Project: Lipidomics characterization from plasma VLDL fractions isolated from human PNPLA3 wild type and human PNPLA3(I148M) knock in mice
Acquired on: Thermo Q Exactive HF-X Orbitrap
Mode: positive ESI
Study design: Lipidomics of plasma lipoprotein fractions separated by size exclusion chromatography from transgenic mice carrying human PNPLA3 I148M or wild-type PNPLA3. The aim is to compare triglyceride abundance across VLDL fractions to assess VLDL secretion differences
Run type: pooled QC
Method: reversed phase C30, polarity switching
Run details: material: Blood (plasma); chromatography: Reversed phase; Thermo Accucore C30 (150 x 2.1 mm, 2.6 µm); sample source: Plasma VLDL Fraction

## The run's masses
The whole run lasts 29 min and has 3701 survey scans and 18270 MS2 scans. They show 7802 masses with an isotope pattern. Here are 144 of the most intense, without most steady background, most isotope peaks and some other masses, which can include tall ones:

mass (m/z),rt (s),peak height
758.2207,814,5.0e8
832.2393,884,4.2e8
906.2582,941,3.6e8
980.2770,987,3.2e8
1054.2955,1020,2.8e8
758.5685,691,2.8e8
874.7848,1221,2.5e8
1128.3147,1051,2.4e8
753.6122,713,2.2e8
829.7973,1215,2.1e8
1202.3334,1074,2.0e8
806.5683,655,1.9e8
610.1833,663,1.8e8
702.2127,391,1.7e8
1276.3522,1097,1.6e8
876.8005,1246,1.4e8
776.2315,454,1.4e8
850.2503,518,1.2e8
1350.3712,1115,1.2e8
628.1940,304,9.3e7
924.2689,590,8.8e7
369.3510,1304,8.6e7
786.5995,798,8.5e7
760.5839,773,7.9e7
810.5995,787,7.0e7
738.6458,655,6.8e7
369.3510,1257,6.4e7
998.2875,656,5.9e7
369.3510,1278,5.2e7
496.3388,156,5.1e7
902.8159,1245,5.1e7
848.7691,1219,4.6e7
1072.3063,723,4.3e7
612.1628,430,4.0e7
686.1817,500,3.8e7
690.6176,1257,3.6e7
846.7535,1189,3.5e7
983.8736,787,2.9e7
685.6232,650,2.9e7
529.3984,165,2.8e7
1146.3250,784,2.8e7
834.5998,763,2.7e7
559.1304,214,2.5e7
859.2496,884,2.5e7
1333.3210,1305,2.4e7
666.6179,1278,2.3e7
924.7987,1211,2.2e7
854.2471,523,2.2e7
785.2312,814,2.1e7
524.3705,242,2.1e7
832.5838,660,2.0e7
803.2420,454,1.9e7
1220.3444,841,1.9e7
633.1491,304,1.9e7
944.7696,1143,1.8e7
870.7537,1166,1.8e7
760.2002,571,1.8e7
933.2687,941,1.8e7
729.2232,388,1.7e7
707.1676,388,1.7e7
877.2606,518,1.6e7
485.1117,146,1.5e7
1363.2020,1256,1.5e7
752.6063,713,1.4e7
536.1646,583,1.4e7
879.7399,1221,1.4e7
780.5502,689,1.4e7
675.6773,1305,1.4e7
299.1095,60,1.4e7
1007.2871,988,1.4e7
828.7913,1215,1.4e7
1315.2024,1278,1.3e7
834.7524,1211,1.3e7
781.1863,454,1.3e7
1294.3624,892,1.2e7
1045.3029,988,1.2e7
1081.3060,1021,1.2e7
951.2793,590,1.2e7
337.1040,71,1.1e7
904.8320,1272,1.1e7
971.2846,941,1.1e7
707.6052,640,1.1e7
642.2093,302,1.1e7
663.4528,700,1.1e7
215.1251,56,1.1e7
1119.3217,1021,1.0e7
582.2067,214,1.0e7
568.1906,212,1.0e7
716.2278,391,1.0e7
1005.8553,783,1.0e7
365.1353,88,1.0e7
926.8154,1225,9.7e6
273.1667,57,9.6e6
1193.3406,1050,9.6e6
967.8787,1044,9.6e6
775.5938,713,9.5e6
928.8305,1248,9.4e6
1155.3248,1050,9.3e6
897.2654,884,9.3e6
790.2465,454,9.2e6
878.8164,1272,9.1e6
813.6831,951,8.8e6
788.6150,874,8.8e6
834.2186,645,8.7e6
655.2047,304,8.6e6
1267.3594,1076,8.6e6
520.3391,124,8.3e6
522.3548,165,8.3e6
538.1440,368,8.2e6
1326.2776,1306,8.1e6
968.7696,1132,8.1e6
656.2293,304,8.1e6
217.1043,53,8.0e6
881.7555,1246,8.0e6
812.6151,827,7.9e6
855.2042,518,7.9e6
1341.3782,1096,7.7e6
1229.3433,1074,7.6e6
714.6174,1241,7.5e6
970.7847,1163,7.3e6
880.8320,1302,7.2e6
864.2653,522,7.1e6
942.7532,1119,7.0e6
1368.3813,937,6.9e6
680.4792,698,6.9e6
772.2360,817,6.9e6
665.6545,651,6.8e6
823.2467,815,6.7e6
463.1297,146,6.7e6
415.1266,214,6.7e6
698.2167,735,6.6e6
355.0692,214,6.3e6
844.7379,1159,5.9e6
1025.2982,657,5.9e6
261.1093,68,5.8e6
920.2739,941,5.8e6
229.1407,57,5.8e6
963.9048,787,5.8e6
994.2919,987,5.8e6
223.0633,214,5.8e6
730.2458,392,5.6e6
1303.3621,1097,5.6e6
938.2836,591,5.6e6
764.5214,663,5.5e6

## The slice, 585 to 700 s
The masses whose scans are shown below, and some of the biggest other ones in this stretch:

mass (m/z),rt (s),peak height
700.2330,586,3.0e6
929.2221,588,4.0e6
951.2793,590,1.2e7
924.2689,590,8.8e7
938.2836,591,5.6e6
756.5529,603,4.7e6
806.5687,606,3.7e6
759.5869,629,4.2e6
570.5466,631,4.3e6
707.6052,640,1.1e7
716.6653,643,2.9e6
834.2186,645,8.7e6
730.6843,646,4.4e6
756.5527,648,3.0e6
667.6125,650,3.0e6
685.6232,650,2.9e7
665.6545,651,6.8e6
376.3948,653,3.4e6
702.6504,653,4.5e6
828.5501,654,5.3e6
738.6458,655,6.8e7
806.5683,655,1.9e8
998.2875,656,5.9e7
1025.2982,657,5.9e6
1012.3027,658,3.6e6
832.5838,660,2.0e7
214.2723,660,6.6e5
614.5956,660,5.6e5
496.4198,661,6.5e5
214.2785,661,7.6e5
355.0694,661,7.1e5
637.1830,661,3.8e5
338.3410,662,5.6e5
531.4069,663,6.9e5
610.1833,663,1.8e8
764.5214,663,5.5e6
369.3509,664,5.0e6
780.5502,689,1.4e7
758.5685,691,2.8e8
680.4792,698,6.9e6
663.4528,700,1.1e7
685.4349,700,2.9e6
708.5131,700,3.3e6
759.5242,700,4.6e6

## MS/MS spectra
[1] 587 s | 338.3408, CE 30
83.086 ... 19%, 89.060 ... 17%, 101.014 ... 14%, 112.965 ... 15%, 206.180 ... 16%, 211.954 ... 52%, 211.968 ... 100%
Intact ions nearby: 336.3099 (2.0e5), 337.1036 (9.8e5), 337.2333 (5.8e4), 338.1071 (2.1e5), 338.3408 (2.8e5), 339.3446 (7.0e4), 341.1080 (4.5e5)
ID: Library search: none. No formula scored well. Small ions: 89.060 C4H9O2+, 83.086 C6H11+. Often a marker: 89.060 (polyethylene glycol unit); isomers are possible.

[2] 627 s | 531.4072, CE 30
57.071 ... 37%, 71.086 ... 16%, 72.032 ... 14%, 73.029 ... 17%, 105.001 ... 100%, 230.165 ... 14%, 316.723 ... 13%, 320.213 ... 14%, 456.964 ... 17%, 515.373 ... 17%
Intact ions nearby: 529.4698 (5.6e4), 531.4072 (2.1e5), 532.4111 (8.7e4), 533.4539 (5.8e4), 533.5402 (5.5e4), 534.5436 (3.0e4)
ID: Tentatively Didodecyl 3,3'-sulphinylbispropionate, CCCCCCCCCCCCOC(=O)CC[S+]([O-])CCC(=O)OCCCCCCCCCCCC or a related isomer (C30H58O5S, [M+H]+). Confidence 0.53.
Assigned peaks: 57.071 = C4H9+ | 71.086 = C5H11+ | 73.029 = C3H5O2+ | 105.001 = C3H5O2S+

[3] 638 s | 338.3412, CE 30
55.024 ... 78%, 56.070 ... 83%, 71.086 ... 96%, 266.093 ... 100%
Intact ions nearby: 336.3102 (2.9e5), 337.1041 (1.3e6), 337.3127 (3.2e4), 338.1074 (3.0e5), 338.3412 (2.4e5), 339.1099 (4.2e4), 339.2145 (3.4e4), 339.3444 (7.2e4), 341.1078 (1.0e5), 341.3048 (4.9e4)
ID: The ion is C22H44NO+. This scan alone may not settle the call. The spectrum may be mixed.

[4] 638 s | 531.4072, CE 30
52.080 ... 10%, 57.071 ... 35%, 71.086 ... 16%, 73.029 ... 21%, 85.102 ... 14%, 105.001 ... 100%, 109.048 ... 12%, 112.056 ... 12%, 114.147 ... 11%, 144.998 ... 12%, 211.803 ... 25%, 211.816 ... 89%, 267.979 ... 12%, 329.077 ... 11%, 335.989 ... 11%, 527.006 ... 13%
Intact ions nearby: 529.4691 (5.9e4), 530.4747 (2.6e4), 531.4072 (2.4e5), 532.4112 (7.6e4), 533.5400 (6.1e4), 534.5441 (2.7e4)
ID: C30H59O5S+; most likely C30H58O5S as [M+H]+. No structure assigned. Much of the strong signal is not assigned to this ion.

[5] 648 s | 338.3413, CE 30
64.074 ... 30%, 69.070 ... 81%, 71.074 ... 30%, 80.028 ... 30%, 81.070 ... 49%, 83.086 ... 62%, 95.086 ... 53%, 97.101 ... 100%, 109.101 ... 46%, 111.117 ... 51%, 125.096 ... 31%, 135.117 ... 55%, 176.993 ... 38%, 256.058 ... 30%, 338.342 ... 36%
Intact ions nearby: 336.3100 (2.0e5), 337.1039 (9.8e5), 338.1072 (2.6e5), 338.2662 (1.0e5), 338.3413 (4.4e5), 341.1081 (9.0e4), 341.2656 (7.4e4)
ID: The ion is C22H44NO+. Confidence 1.00.
Assigned peaks: 69.070 = C5H9+ | 81.070 = C6H9+ | 83.086 = C6H11+ | 95.086 = C7H11+ | 97.101 = C7H13+ | 109.101 = C8H13+ | 111.117 = C8H15+ | 125.096 = C8H13O+ | 135.117 = C10H15+ | 338.342 = C22H44NO+ (precursor)

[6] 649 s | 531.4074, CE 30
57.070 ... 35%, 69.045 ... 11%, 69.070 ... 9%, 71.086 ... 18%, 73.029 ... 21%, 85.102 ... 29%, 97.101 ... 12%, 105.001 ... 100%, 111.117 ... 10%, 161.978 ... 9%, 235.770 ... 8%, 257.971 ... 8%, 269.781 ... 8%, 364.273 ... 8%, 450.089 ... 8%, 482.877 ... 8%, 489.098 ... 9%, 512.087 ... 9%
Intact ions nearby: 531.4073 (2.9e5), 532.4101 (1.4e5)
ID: [M+H]+ of C30H58O5S; probably CCCCCCCCCCCCOC(=O)CCSCCC(=O)OCCCCCCC(O)CCCCC or a near isomer. Confidence 0.82. Class: Carboxylic acids and derivatives.
Assigned peaks: 57.070 = C4H9+ | 69.070 = C5H9+ | 71.086 = C5H11+ | 73.029 = C3H5O2+ | 85.102 = C6H13+ | 97.101 = C7H13+ | 105.001 = C3H5O2S+ | 111.117 = C8H15+

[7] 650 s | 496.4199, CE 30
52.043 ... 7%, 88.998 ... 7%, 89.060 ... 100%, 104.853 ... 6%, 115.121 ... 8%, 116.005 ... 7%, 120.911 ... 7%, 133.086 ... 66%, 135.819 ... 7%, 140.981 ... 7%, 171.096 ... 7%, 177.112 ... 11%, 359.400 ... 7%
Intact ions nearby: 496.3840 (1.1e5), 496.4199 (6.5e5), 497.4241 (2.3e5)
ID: C26H58NO7+; most likely C26H54O7 as [M+NH4]+. No structure assigned. This scan alone may not settle the call. Confidence 0.85.
Chance of each structure for C26H54O7 [M+NH4]+: 3,6,9,12,15,18-Hexaoxadotriacontan-1-ol, CCCCCCCCCCCCCCOCCOCCOCCOCCOCCOCCO (28%) | CCCCCCCCCCCCC(C)OCCOCCOCCOCCOCCOCCO (in silico) (5%) | not listed (67%)

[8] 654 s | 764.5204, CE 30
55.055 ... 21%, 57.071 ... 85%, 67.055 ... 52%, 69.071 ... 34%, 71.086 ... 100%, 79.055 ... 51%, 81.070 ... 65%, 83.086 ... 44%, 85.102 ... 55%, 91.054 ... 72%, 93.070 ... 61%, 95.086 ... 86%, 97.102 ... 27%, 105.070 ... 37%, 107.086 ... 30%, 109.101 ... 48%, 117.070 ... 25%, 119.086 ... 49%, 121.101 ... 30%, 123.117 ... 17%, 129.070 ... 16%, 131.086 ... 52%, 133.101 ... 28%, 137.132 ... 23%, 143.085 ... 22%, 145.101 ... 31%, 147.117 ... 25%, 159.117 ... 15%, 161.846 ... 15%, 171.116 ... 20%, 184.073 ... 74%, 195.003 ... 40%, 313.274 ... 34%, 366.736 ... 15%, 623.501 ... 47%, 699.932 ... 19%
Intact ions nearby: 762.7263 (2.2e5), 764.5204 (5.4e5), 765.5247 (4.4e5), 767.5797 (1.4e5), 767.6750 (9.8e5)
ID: The ion is C43H75NO8P+. Confidence 1.00. Class: Glycerophospholipids.
Assigned peaks: 55.055 = C4H7+ | 57.071 = C4H9+ | 67.055 = C5H7+ | 69.071 = C5H9+ | 71.086 = C5H11+ | 79.055 = C6H7+ | 81.070 = C6H9+ | 83.086 = C6H11+ | 85.102 = C6H13+ | 91.054 = C7H7+ | 93.070 = C7H9+ | 95.086 = C7H11+ | 97.102 = C7H13+ | 105.070 = C8H9+ | 107.086 = C8H11+ | 109.101 = C8H13+ | 117.070 = C9H9+ | 119.086 = C9H11+ | 121.101 = C9H13+ | 123.117 = C9H15+ | 129.070 = C10H9+ | 131.086 = C10H11+ | 133.101 = C10H13+ | 137.132 = C10H17+ | 143.085 = C11H11+ | 145.101 = C11H13+ | 147.117 = C11H15+ | 159.117 = C12H15+ | 171.116 = C13H15+ | 184.073 = C5H15NO4P+ | 313.274 = C19H37O3+

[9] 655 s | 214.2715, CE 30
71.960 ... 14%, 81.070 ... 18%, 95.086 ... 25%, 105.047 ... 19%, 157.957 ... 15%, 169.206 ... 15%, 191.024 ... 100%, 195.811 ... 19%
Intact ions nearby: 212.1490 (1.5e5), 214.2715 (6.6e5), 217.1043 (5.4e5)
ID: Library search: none. No formula scored well.

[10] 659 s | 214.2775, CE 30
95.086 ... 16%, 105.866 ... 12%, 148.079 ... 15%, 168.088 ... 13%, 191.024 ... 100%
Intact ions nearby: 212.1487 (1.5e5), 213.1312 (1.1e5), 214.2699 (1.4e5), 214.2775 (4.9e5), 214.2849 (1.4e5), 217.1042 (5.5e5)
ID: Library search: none. No formula scored well.

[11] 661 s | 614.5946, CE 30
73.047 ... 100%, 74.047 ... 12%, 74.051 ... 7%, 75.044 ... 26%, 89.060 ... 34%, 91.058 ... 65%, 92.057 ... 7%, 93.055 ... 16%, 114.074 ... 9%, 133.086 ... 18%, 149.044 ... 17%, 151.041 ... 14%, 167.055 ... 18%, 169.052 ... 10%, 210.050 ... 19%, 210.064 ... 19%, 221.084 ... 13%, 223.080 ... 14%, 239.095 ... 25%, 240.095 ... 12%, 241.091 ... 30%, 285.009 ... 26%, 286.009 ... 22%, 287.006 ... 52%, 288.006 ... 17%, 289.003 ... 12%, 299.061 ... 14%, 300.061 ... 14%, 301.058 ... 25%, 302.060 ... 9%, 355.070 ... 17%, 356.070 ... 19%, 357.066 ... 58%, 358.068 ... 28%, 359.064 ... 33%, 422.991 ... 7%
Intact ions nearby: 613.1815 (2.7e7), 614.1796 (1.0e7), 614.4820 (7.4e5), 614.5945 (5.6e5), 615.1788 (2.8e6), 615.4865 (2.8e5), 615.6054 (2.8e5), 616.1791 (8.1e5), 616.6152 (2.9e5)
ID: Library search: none. No formula scored well. Small ions: 169.052 C9H5N4+, 149.044 C5H9O5+, 133.086 C6H13O3+, 93.055 C3H9O3+, 89.060 C4H9O2+, 75.044 C3H7O2+. Often a marker: 133.086 (polyethylene glycol unit), 89.060 (polyethylene glycol unit); isomers are possible. The spectrum may be mixed.

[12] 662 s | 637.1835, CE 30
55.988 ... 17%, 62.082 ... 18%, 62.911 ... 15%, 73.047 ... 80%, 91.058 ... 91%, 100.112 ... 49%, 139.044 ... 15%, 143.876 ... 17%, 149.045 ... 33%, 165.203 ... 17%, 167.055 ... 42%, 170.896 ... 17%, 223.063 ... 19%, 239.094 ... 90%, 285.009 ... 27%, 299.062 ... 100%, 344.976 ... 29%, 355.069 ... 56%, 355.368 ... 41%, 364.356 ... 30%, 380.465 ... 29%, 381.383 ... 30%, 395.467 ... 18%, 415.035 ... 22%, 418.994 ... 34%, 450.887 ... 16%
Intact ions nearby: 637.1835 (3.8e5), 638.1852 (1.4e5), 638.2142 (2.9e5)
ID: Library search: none. No formula scored well. Small ions: 149.045 C5H9O5+, 100.112 C6H14N+.

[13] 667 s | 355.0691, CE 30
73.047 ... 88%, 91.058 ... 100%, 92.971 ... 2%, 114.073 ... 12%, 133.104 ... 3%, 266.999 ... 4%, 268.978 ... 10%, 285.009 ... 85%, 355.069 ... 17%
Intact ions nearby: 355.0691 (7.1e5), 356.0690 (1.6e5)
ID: Likely siloxane background ion. Confidence 0.95.

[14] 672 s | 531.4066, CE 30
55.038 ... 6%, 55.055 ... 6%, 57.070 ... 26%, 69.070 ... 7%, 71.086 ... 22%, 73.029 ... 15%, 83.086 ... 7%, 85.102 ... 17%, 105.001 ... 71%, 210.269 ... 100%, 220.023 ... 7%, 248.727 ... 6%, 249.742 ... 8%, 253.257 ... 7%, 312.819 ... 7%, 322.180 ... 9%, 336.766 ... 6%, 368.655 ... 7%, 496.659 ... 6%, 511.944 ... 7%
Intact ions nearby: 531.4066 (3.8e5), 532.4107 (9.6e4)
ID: C30H59O5S+; most likely C30H58O5S as [M+H]+. No structure assigned. Confidence 0.74.
Assigned peaks: 55.055 = C4H7+ | 57.070 = C4H9+ | 69.070 = C5H9+ | 71.086 = C5H11+ | 73.029 = C3H5O2+ | 83.086 = C6H11+ | 85.102 = C6H13+ | 105.001 = C3H5O2S+
Chance of each structure for C30H58O5S [M+H]+: Didodecyl 3,3'-sulphinylbispropionate, CCCCCCCCCCCCOC(=O)CC[S+]([O-])CCC(=O)OCCCCCCCCCCCC (46%) | not listed (54%)

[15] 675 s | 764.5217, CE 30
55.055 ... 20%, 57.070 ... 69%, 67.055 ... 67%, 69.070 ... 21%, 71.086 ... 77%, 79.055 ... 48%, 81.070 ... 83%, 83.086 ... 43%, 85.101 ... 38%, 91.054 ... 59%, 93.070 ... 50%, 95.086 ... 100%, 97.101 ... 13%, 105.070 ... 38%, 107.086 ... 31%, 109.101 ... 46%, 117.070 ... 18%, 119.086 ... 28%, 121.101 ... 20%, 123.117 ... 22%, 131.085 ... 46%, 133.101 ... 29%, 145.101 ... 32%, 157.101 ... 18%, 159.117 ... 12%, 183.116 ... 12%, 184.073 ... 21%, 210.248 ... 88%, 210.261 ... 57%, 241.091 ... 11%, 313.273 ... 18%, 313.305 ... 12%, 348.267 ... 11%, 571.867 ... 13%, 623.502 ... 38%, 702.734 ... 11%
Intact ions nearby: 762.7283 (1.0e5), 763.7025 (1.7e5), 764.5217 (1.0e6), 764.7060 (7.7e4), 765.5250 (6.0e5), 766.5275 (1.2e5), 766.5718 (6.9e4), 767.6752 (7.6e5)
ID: The ion is C43H75NO8P+. Confidence 1.00. Class: Glycerophospholipids.
Assigned peaks: 55.055 = C4H7+ | 57.070 = C4H9+ | 67.055 = C5H7+ | 69.070 = C5H9+ | 71.086 = C5H11+ | 79.055 = C6H7+ | 81.070 = C6H9+ | 83.086 = C6H11+ | 85.101 = C6H13+ | 91.054 = C7H7+ | 93.070 = C7H9+ | 95.086 = C7H11+ | 97.101 = C7H13+ | 105.070 = C8H9+ | 107.086 = C8H11+ | 109.101 = C8H13+ | 117.070 = C9H9+ | 119.086 = C9H11+ | 121.101 = C9H13+ | 123.117 = C9H15+ | 131.085 = C10H11+ | 133.101 = C10H13+ | 145.101 = C11H13+ | 157.101 = C12H13+ | 159.117 = C12H15+ | 183.116 = C14H15+ | 184.073 = C5H15NO4P+ | 313.273 = C19H37O3+ | 348.267 = C18H39NO3P+

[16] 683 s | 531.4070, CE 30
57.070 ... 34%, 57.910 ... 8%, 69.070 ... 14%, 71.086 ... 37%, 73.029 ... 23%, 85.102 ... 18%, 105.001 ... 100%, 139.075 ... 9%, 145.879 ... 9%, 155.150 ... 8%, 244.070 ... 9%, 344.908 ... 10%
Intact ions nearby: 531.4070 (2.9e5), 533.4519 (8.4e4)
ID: [M+H]+ of C30H58O5S; probably CCCCCCCCCCCCOC(=O)CCSCCC(=O)OCCCCCCC(O)CCCCC or a near isomer. Confidence 0.83. Class: Carboxylic acids and derivatives.
Assigned peaks: 57.070 = C4H9+ | 69.070 = C5H9+ | 71.086 = C5H11+ | 73.029 = C3H5O2+ | 85.102 = C6H13+ | 105.001 = C3H5O2S+ | 139.075 = C8H11O2+

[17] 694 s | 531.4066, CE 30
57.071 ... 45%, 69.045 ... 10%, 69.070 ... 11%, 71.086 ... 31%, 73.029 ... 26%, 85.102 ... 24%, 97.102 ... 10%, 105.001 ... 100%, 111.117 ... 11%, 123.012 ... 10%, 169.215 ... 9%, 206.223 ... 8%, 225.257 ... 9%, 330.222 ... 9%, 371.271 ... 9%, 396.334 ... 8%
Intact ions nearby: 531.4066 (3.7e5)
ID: [M+H]+ of C30H58O5S; probably CCCCCCCCCCCCOC(=O)CCSCCC(=O)OCCCCCCC(O)CCCCC or a near isomer. Confidence 0.84. Class: Carboxylic acids and derivatives.
Assigned peaks: 57.071 = C4H9+ | 69.070 = C5H9+ | 71.086 = C5H11+ | 73.029 = C3H5O2+ | 85.102 = C6H13+ | 97.102 = C7H13+ | 105.001 = C3H5O2S+ | 111.117 = C8H15+ | 123.012 = C3H7O3S+ | 225.257 = C16H33+

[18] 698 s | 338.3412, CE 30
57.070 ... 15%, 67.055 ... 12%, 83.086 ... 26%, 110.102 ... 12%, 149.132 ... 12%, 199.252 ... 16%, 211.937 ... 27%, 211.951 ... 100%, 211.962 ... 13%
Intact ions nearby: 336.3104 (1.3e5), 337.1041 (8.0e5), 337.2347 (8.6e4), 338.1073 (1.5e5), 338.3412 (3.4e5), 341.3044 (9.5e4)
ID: Ion formula probably C22H44NO+. Much of the strong signal is not assigned to this ion.

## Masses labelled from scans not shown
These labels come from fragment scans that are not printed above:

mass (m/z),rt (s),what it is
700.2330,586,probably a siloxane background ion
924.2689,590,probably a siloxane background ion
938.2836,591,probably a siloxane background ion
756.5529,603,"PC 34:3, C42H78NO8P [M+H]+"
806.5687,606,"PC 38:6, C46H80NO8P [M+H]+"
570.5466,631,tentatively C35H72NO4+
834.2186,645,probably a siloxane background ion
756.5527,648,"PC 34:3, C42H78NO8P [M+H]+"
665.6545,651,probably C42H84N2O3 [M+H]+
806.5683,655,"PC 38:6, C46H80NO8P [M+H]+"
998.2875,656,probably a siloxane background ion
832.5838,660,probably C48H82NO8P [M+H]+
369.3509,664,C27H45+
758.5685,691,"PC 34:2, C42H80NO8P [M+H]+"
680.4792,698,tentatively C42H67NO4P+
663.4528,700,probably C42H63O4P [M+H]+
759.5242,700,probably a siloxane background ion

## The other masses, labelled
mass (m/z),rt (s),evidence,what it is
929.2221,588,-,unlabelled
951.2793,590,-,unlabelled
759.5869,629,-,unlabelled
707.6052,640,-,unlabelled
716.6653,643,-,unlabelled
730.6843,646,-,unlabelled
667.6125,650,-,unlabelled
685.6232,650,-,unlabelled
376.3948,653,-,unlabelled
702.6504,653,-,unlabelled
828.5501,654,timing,probably [M+Na]+ of the molecule that gives 806.5683 (PC 38:6)
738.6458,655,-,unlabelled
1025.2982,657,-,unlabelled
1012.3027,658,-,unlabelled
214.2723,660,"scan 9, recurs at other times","unlabelled (perhaps background, or a peak's tail)"
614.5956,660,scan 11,unlabelled
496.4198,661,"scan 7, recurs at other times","probably C26H54O7 [M+NH4]+ (perhaps background, or a peak's tail)"
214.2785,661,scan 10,unlabelled
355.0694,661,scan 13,probably a siloxane background ion
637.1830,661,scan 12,unlabelled
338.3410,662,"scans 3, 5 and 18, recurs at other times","probably C22H44NO+ (the spectrum may be mixed) (perhaps background, or a peak's tail)"
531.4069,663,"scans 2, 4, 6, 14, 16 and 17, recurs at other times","likely CCCCCCCCCCCCOC(=O)CCSCCC(=O)OCCCCCCC(O)CCCCC or an isomer, C30H58O5S [M+H]+, usually a lab contaminant (perhaps background, or a peak's tail)"
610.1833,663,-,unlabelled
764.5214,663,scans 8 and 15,C43H75NO8P+
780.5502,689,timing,probably [M+Na]+ of the molecule that gives 758.5685 (PC 34:2)
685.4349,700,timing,probably [M+Na]+ of the molecule that gives 663.4528 (C42H63O4P)
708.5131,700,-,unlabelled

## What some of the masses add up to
- At 655 s, 2 masses probably come from one molecule, PC 38:6 (C46H80NO8P): 806.5683 [M+H]+ and 828.5501 [M+Na]+.
- At 691 s, 2 masses probably come from one molecule, PC 34:2 (C42H80NO8P): 758.5685 [M+H]+ and 780.5502 [M+Na]+.
- At 700 s, 2 masses probably come from one molecule, C42H63O4P: 663.4528 [M+H]+ and 685.4349 [M+Na]+.